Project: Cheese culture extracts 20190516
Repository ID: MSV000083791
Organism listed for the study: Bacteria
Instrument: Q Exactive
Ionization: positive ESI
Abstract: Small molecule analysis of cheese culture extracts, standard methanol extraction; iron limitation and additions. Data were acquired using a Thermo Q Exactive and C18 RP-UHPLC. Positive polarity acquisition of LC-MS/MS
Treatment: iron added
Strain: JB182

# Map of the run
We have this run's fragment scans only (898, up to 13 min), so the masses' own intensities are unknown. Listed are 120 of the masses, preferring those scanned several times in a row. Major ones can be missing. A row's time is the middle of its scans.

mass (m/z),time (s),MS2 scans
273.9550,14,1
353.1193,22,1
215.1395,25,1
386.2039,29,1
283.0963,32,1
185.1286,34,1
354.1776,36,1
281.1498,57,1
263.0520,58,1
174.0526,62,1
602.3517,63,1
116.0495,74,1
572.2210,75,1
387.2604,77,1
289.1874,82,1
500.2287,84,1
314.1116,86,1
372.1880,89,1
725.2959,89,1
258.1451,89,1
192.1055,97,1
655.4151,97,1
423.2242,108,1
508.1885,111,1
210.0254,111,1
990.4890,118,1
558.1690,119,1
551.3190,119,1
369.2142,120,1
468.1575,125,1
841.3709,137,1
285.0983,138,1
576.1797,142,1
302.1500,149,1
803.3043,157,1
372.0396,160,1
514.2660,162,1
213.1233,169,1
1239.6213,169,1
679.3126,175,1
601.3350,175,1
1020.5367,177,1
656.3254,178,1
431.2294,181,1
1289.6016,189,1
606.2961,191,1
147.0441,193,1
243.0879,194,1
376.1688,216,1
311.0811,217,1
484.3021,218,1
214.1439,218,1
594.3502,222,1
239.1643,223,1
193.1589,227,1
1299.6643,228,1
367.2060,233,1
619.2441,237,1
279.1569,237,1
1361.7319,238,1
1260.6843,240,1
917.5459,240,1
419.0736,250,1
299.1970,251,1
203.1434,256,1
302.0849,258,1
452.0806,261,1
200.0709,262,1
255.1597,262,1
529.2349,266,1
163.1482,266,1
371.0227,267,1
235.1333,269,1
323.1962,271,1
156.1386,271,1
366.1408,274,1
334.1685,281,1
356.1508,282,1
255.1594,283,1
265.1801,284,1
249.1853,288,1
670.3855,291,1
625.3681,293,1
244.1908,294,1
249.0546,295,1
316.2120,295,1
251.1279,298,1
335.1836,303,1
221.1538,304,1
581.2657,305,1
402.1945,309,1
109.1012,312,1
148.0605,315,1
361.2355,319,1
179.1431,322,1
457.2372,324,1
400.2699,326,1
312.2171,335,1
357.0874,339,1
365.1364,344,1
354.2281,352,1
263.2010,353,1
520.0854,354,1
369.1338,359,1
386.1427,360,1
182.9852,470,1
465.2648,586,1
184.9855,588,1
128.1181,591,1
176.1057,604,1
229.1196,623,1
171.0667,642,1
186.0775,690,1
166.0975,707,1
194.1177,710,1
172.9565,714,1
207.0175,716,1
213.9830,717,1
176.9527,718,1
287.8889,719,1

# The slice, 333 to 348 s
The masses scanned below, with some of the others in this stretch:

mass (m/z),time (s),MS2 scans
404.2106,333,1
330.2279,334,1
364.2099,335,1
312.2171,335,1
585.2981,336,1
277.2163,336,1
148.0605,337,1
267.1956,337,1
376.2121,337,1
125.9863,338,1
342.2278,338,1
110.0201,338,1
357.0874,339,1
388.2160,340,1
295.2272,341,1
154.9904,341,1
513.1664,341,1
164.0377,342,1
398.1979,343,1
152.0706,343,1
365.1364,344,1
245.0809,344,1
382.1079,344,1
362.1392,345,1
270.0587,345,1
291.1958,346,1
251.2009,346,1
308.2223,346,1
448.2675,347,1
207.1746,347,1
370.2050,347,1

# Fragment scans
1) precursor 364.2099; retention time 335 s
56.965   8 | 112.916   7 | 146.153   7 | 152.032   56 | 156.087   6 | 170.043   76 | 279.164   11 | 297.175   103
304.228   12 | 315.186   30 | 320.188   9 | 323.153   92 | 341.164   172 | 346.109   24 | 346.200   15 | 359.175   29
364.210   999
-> Composition C18H31NNaO5+; not identified further. This ion alone may not settle the call.

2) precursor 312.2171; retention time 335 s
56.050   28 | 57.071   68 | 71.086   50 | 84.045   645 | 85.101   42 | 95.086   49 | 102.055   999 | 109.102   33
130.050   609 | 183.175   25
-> [M+H-H2O]+ of C17H31NO5; probably glutamate dodecanoic acid, CCCCCCCCCCCC(=O)NC(CCC(=O)O)C(=O)O or a near isomer. Confidence 0.79. Likely class: Carboxylic acids and derivatives.
Peak formulas, by exact mass: 130.050 C5H8NO3+ loss of C12H22O; 102.055 C4H8NO2+; 95.086 C7H11+; 85.101 C6H13+; 84.045 C4H6NO+; 71.086 C5H11+; 57.071 C4H9+

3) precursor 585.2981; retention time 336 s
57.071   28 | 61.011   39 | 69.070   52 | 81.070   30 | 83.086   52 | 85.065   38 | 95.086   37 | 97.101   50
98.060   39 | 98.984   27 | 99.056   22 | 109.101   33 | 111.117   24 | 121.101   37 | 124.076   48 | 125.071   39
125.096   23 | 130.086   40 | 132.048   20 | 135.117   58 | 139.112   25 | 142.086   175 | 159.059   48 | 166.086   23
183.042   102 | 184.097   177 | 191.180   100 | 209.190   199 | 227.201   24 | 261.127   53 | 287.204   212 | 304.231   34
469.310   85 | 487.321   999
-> Likely formula C25H49N2O9PS ([M+H]+, ion C25H50N2O9PS+). Confidence 0.91.
Candidates for C25H49N2O9PS [M+H]+, with the chance of each: 15% CCCCCCCCCCCC(O)CC(=O)SCCNC(=O)CCNC(=O)C(O)C(C)(C)COP(=O)(O)O; 11% CC(C)(COP(=O)(O)O)C(O)C(=O)NCCC(=O)NCCSC(=O)CCCCCCCCCCCCCO (in silico); 74% something else
Peak formulas, by exact mass: 487.321 C25H47N2O5S+ loss of H3PO4; 287.204 C16H31O2S+; 209.190 C14H25O+; 191.180 C14H23+; 184.097 C9H14NO3+; 183.042 C5H12O5P+; 159.059 C6H11N2OS+; 142.086 C7H12NO2+; 135.117 C10H15+; 124.076 C7H10NO+; 97.101 C7H13+; 83.086 C6H11+; 69.070 C5H9+

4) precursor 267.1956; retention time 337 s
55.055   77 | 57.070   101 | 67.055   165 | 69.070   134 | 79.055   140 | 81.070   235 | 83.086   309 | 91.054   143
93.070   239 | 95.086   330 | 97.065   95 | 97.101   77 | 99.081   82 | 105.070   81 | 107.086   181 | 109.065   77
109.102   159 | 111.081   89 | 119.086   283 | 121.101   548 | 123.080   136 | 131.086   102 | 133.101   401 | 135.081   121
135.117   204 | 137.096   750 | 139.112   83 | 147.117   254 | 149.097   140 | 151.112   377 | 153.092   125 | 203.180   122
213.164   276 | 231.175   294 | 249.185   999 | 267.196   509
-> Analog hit: FA 18:2;O3 | [M+H-2H2O]+ | delta -26.0157 | -C2H2. That gives C16H27O3+. Treat the relationship as a lead only.
Peak formulas, by exact mass: 267.196 precursor; 249.185 C16H25O2+ loss of H2O; 231.175 C16H23O+ loss of 2 H2O; 213.164 C16H21+ loss of 3 H2O; 203.180 C15H23+ loss of CH2O2 + H2O; 151.112 C10H15O+ loss of C6H12O2; 149.097 C10H13O+ loss of C6H14O2; 147.117 C11H15+ loss of C5H12O3; 137.096 C9H13O+ loss of C7H14O2; 135.117 C10H15+ loss of C6H12O3; 135.081 C9H11O+ loss of C7H16O2; 133.101 C10H13+ loss of C6H14O3; 131.086 C10H11+; 123.080 C8H11O+ loss of C8H16O2; 121.101 C9H13+ loss of C7H14O3; 119.086 C9H11+ loss of C7H16O3; 111.081 C7H11O+ loss of C9H16O2; 109.102 C8H13+ loss of C8H14O3; 109.065 C7H9O+ loss of C9H18O2; 107.086 C8H11+ loss of C8H16O3; 105.070 C8H9+ loss of C8H18O3; 99.081 C6H11O+ loss of C10H16O2; 97.101 C7H13+ loss of C9H14O3; 97.065 C6H9O+ loss of C10H18O2; 95.086 C7H11+ loss of C9H16O3; 93.070 C7H9+ loss of C9H18O3; 91.054 C7H7+ loss of C9H20O3; 83.086 C6H11+ loss of C10H16O3; 81.070 C6H9+ loss of C10H18O3; 79.055 C6H7+ loss of C10H20O3; 69.070 C5H9+ loss of C11H18O3; 67.055 C5H7+; 57.070 C4H9+; 55.055 C4H7+

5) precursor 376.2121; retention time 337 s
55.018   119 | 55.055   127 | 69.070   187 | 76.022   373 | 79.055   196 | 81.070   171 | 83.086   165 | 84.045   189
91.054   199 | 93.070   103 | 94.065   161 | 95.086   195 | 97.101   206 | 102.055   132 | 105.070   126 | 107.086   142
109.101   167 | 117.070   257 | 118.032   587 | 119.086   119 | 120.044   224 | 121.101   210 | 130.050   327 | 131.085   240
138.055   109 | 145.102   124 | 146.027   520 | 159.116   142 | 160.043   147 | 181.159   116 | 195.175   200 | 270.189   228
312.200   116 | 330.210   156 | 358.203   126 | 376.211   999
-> Ion formula probably C21H30NO5+. The call may need more than this one scan. Confidence 0.59.
Candidates for C21H29NO5 [M+H]+, with the chance of each: 15% CCC1C2C(CCCN3C(C4CCC(=O)O4)CCC23)OC12C=C(C)C(=O)O2; 85% something else
Peak formulas, by exact mass: 376.211 precursor; 358.203 C21H28NO4+ loss of H2O; 195.175 C13H23O+ loss of C8H7NO4; 181.159 C12H21O+ loss of C9H9NO4; 159.116 C12H15+; 145.102 C11H13+; 138.055 C7H8NO2+; 131.085 C10H11+; 130.050 C5H8NO3+; 121.101 C9H13+; 120.044 C7H6NO+; 119.086 C9H11+; 117.070 C9H9+; 109.101 C8H13+; 107.086 C8H11+; 105.070 C8H9+; 102.055 C4H8NO2+; 97.101 C7H13+; 95.086 C7H11+; 94.065 C6H8N+; 93.070 C7H9+; 91.054 C7H7+; 84.045 C4H6NO+; 83.086 C6H11+; 81.070 C6H9+; 79.055 C6H7+; 69.070 C5H9+; 55.055 C4H7+; 55.018 C3H3O+

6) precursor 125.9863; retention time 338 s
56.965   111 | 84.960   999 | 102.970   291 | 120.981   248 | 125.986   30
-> Likely calcium adduct ion: CaC3H4NO2+. Confidence 0.65.

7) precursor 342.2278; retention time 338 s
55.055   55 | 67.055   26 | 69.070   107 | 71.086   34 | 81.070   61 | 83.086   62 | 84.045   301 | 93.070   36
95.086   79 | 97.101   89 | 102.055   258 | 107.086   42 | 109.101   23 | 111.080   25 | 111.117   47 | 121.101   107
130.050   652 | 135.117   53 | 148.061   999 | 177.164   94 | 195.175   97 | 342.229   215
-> Composition C18H32NO5+; not identified further. Confidence 1.00. Likely class: Carboxylic acids and derivatives.
Peak formulas, by exact mass: 342.229 precursor; 195.175 C13H23O+ loss of C5H9NO4; 177.164 C13H21+ loss of C5H11NO5; 148.061 C5H10NO4+ loss of C13H22O; 135.117 C10H15+; 130.050 C5H8NO3+; 121.101 C9H13+; 111.117 C8H15+; 107.086 C8H11+; 102.055 C4H8NO2+; 97.101 C7H13+; 95.086 C7H11+; 84.045 C4H6NO+; 83.086 C6H11+; 81.070 C6H9+; 69.070 C5H9+; 55.055 C4H7+

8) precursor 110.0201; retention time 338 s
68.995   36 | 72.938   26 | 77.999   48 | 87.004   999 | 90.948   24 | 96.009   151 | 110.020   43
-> Reads as inorganic or metal-containing ion. Confidence 0.92.

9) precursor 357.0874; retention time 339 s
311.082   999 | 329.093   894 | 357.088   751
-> Composition C21H13N2O4+; not identified further. Confidence 0.96.
Peak formulas, by exact mass: 357.088 precursor; 329.093 C20H13N2O3+ loss of CO; 311.082 C20H11N2O2+ loss of CH2O2

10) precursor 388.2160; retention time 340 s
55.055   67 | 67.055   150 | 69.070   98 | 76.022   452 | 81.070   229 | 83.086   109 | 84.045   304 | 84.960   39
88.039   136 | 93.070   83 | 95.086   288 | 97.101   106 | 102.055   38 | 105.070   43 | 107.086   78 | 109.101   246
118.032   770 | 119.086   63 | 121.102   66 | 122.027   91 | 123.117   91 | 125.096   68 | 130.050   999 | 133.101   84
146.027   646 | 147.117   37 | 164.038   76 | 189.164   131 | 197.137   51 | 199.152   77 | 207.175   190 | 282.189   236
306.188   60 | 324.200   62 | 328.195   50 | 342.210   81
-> Likely formula C19H33NO5S ([M+H]+, ion C19H34NO5S+). Confidence 0.87. Likely class: Carboxylic acids and derivatives.
Candidates for C19H33NO5S [M+H]+, with the chance of each: 9% CCCCCCCCCC=CC(CC(=O)O)SCC(NC(C)=O)C(=O)O (in silico); 3% CCCCCCCCCC1CC(SCC(NC(C)=O)C(=O)O)CC(=O)O1 (in silico); 88% something else
Peak formulas, by exact mass: 342.210 C18H32NO3S+ loss of CH2O2; 328.195 C17H30NO3S+ loss of C2H4O2; 324.200 C18H30NO2S+ loss of CH2O2 + H2O; 306.188 C18H28NOS+; 282.189 C16H28NOS+ loss of C3H6O4; 207.175 C14H23O+ loss of C5H11NO4S; 199.152 C12H23S+ loss of C7H11NO5; 197.137 C12H21S+ loss of C7H13NO5; 189.164 C14H21+ loss of C5H13NO5S; 164.038 C5H10NO3S+; 146.027 C5H8NO2S+; 133.101 C10H13+; 130.050 C5H8NO3+; 125.096 C8H13O+; 123.117 C9H15+; 122.027 C3H8NO2S+; 121.102 C9H13+; 119.086 C9H11+; 118.032 C4H8NOS+; 109.101 C8H13+; 107.086 C8H11+; 105.070 C8H9+; 97.101 C7H13+; 95.086 C7H11+; 93.070 C7H9+; 88.039 C3H6NO2+; 84.045 C4H6NO+; 83.086 C6H11+; 81.070 C6H9+; 76.022 C2H6NS+; 69.070 C5H9+; 67.055 C5H7+; 55.055 C4H7+

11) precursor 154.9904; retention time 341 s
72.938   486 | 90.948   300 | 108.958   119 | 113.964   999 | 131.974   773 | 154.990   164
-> Reads as inorganic or metal-containing ion. Confidence 0.80.

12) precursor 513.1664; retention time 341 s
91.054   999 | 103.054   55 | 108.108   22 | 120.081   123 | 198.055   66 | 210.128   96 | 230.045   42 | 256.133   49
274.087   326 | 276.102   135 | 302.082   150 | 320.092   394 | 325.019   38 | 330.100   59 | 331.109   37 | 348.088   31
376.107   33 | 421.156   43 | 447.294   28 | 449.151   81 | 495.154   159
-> Likely formula C29H24N2O7 ([M+H]+, ion C29H25N2O7+). Confidence 0.94. Likely class: Carboxylic acids and derivatives.
Peak formulas, by exact mass: 495.154 C29H23N2O6+ loss of H2O; 449.151 C28H21N2O4+ loss of CH2O2 + H2O; 421.156 C27H21N2O3+ loss of C2H4O4; 320.092 C19H14NO4+ loss of C10H11NO3; 302.082 C19H12NO3+; 276.102 C18H14NO2+; 274.087 C18H12NO2+; 256.133 C16H18NO2+; 230.045 C12H8NO4+; 210.128 C15H16N+; 198.055 C12H8NO2+; 120.081 C8H10N+; 103.054 C8H7+; 91.054 C7H7+

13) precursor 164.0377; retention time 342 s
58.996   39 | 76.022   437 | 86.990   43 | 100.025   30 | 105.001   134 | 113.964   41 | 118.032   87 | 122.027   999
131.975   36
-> N-acetyl-l-cysteine, C5H9NO3S, [M+H]+, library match (level 2). SMILES SCC(N=C(C)O)C(=O)O. (Organic acids and derivatives / Carboxylic acids and derivatives).
Peak formulas, by exact mass: 122.027 C3H8NO2S+ loss of C2H2O; 118.032 C4H8NOS+ loss of CH2O2; 105.001 C3H5O2S+ loss of C2H5NO; 86.990 C3H3OS+ loss of C2H7NO2; 76.022 C2H6NS+ loss of C3H4O3; 58.996 C2H3S+ loss of C3H7NO3

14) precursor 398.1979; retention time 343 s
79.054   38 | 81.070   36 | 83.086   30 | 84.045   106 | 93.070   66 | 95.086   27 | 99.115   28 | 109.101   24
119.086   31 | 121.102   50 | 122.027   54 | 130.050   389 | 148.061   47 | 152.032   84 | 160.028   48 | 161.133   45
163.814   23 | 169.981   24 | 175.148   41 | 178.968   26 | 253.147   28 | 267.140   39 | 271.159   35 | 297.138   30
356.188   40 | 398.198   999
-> Mass differences fit C2H2O to 356.188. Fragments with one fitting formula: 161.133 C12H17+, 148.061 C5H10NO4+, 130.050 C5H8NO3+, 121.102 C9H13+, 119.086 C9H11+, 109.101 C8H13+, 95.086 C7H11+, 93.070 C7H9+, 84.045 C4H6NO+, 83.086 C6H11+, 81.070 C6H9+, 79.054 C6H7+. No confident formula. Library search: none.

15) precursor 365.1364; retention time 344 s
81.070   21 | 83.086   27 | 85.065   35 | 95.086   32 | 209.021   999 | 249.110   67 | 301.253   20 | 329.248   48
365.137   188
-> Ion formula probably C20H22NaO5+. Confidence 0.55.
Peak formulas, by exact mass: 365.137 precursor; 249.110 C12H18NaO4+ loss of C8H4O; 209.021 C11H6NaO3+ loss of C9H16O2

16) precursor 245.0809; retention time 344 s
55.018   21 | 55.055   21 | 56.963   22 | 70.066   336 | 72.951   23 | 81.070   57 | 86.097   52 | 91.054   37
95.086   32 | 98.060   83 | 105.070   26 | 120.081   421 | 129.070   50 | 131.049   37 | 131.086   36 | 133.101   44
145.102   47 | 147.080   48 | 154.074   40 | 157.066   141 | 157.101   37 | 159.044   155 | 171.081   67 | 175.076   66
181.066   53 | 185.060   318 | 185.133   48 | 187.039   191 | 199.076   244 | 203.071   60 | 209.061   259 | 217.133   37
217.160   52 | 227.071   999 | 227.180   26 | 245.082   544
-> Mass differences fit H2O to 227.071, 2 H2O to 209.061, CH2O2 to 199.076, C2H4O2 to 185.060. Fragments with one fitting formula: 98.060 C5H8NO+, 86.097 C5H12N+, 81.070 C6H9+, 70.066 C4H8N+. No confident formula. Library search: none.

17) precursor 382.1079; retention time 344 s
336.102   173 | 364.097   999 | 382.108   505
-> Ion formula probably C24H16NO4+. Confidence 0.83.
Peak formulas, by exact mass: 382.108 precursor; 364.097 C24H14NO3+ loss of H2O; 336.102 C23H14NO2+ loss of CH2O2

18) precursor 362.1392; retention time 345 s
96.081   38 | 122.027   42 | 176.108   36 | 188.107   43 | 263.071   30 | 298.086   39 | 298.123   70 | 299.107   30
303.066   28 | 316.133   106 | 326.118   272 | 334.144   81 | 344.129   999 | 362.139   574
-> Likely formula C22H19NO4 ([M+H]+, ion C22H20NO4+). Confidence 0.71.
Peak formulas, by exact mass: 362.139 precursor; 344.129 C22H18NO3+ loss of H2O; 334.144 C21H20NO3+ loss of CO; 326.118 C22H16NO2+ loss of 2 H2O; 316.133 C21H18NO2+ loss of CH2O2; 298.123 C21H16NO+ loss of CH2O2 + H2O; 188.107 C12H14NO+ loss of C10H6O3

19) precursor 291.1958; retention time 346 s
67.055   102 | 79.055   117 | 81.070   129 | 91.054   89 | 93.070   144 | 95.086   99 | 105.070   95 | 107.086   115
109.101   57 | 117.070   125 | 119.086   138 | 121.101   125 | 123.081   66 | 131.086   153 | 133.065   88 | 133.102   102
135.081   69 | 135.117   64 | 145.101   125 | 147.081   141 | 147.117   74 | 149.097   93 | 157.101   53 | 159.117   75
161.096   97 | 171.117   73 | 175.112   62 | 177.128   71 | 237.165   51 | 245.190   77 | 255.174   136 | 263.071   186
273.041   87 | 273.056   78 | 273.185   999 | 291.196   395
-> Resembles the [M+H-H2O]+ spectrum of Prostaglandin A1 (CCCCCC(O)C=CC1C=CC(=O)C1CCCCCCC(=O)O, m/z 319.2268); the precursor differs by -C2H4. That gives C18H27O3+. The link is tentative.
Peak formulas, by exact mass: 291.196 precursor; 273.185 C18H25O2+ loss of H2O; 255.174 C18H23O+ loss of 2 H2O; 245.190 C17H25O+ loss of CH2O2; 175.112 C12H15O+ loss of C6H12O2; 171.117 C13H15+ loss of C5H12O3; 161.096 C11H13O+ loss of C7H14O2; 159.117 C12H15+ loss of C6H12O3; 157.101 C12H13+ loss of C6H14O3; 147.117 C11H15+ loss of C7H12O3; 147.081 C10H11O+ loss of C8H16O2; 145.101 C11H13+ loss of C7H14O3; 135.081 C9H11O+ loss of C9H16O2; 133.102 C10H13+ loss of C8H14O3; 133.065 C9H9O+ loss of C9H18O2; 131.086 C10H11+ loss of C8H16O3; 123.081 C8H11O+ loss of C10H16O2; 119.086 C9H11+ loss of C9H16O3; 117.070 C9H9+ loss of C9H18O3; 109.101 C8H13+ loss of C10H14O3; 107.086 C8H11+ loss of C10H16O3; 105.070 C8H9+ loss of C10H18O3; 95.086 C7H11+ loss of C11H16O3; 93.070 C7H9+ loss of C11H18O3; 91.054 C7H7+; 81.070 C6H9+; 79.055 C6H7+; 67.055 C5H7+

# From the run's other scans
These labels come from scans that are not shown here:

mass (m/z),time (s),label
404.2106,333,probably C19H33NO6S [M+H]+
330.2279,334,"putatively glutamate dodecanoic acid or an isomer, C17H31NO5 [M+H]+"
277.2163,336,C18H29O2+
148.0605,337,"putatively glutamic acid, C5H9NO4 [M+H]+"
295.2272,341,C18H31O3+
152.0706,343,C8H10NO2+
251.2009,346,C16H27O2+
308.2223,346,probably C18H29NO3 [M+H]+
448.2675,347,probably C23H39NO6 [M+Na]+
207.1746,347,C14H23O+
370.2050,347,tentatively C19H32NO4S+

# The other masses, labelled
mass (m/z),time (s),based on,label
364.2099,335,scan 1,probably C18H31NNaO5+
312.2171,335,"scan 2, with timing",probably [M+H-H2O]+ of the molecule that gives 330.2279 (putatively glutamate dodecanoic acid or an isomer)
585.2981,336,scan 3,probably C25H49N2O9PS [M+H]+
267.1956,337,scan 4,C16H27O3+
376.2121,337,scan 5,tentatively C21H30NO5+
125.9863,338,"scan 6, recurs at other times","probably a calcium adduct ion (perhaps background, or a peak's tail)"
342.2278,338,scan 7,C18H32NO5+
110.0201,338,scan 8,probably an inorganic or metal-containing ion
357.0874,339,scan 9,C21H13N2O4+
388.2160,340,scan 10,probably C19H33NO5S [M+H]+
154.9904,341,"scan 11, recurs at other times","probably an inorganic or metal-containing ion (perhaps background, or a peak's tail)"
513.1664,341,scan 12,probably C29H24N2O7 [M+H]+
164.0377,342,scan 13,"putatively N-acetyl-l-cysteine, C5H9NO3S [M+H]+"
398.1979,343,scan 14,unknown
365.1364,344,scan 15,tentatively C20H22NaO5+
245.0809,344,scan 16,unknown
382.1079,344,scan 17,tentatively C24H16NO4+
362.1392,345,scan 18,probably C22H19NO4 [M+H]+
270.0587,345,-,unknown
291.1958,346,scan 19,C18H27O3+

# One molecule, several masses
- At 334 s, 2 masses probably come from one molecule, putatively glutamate dodecanoic acid or an isomer (C17H31NO5): 330.2279 [M+H]+ and 312.2171 [M+H-H2O]+.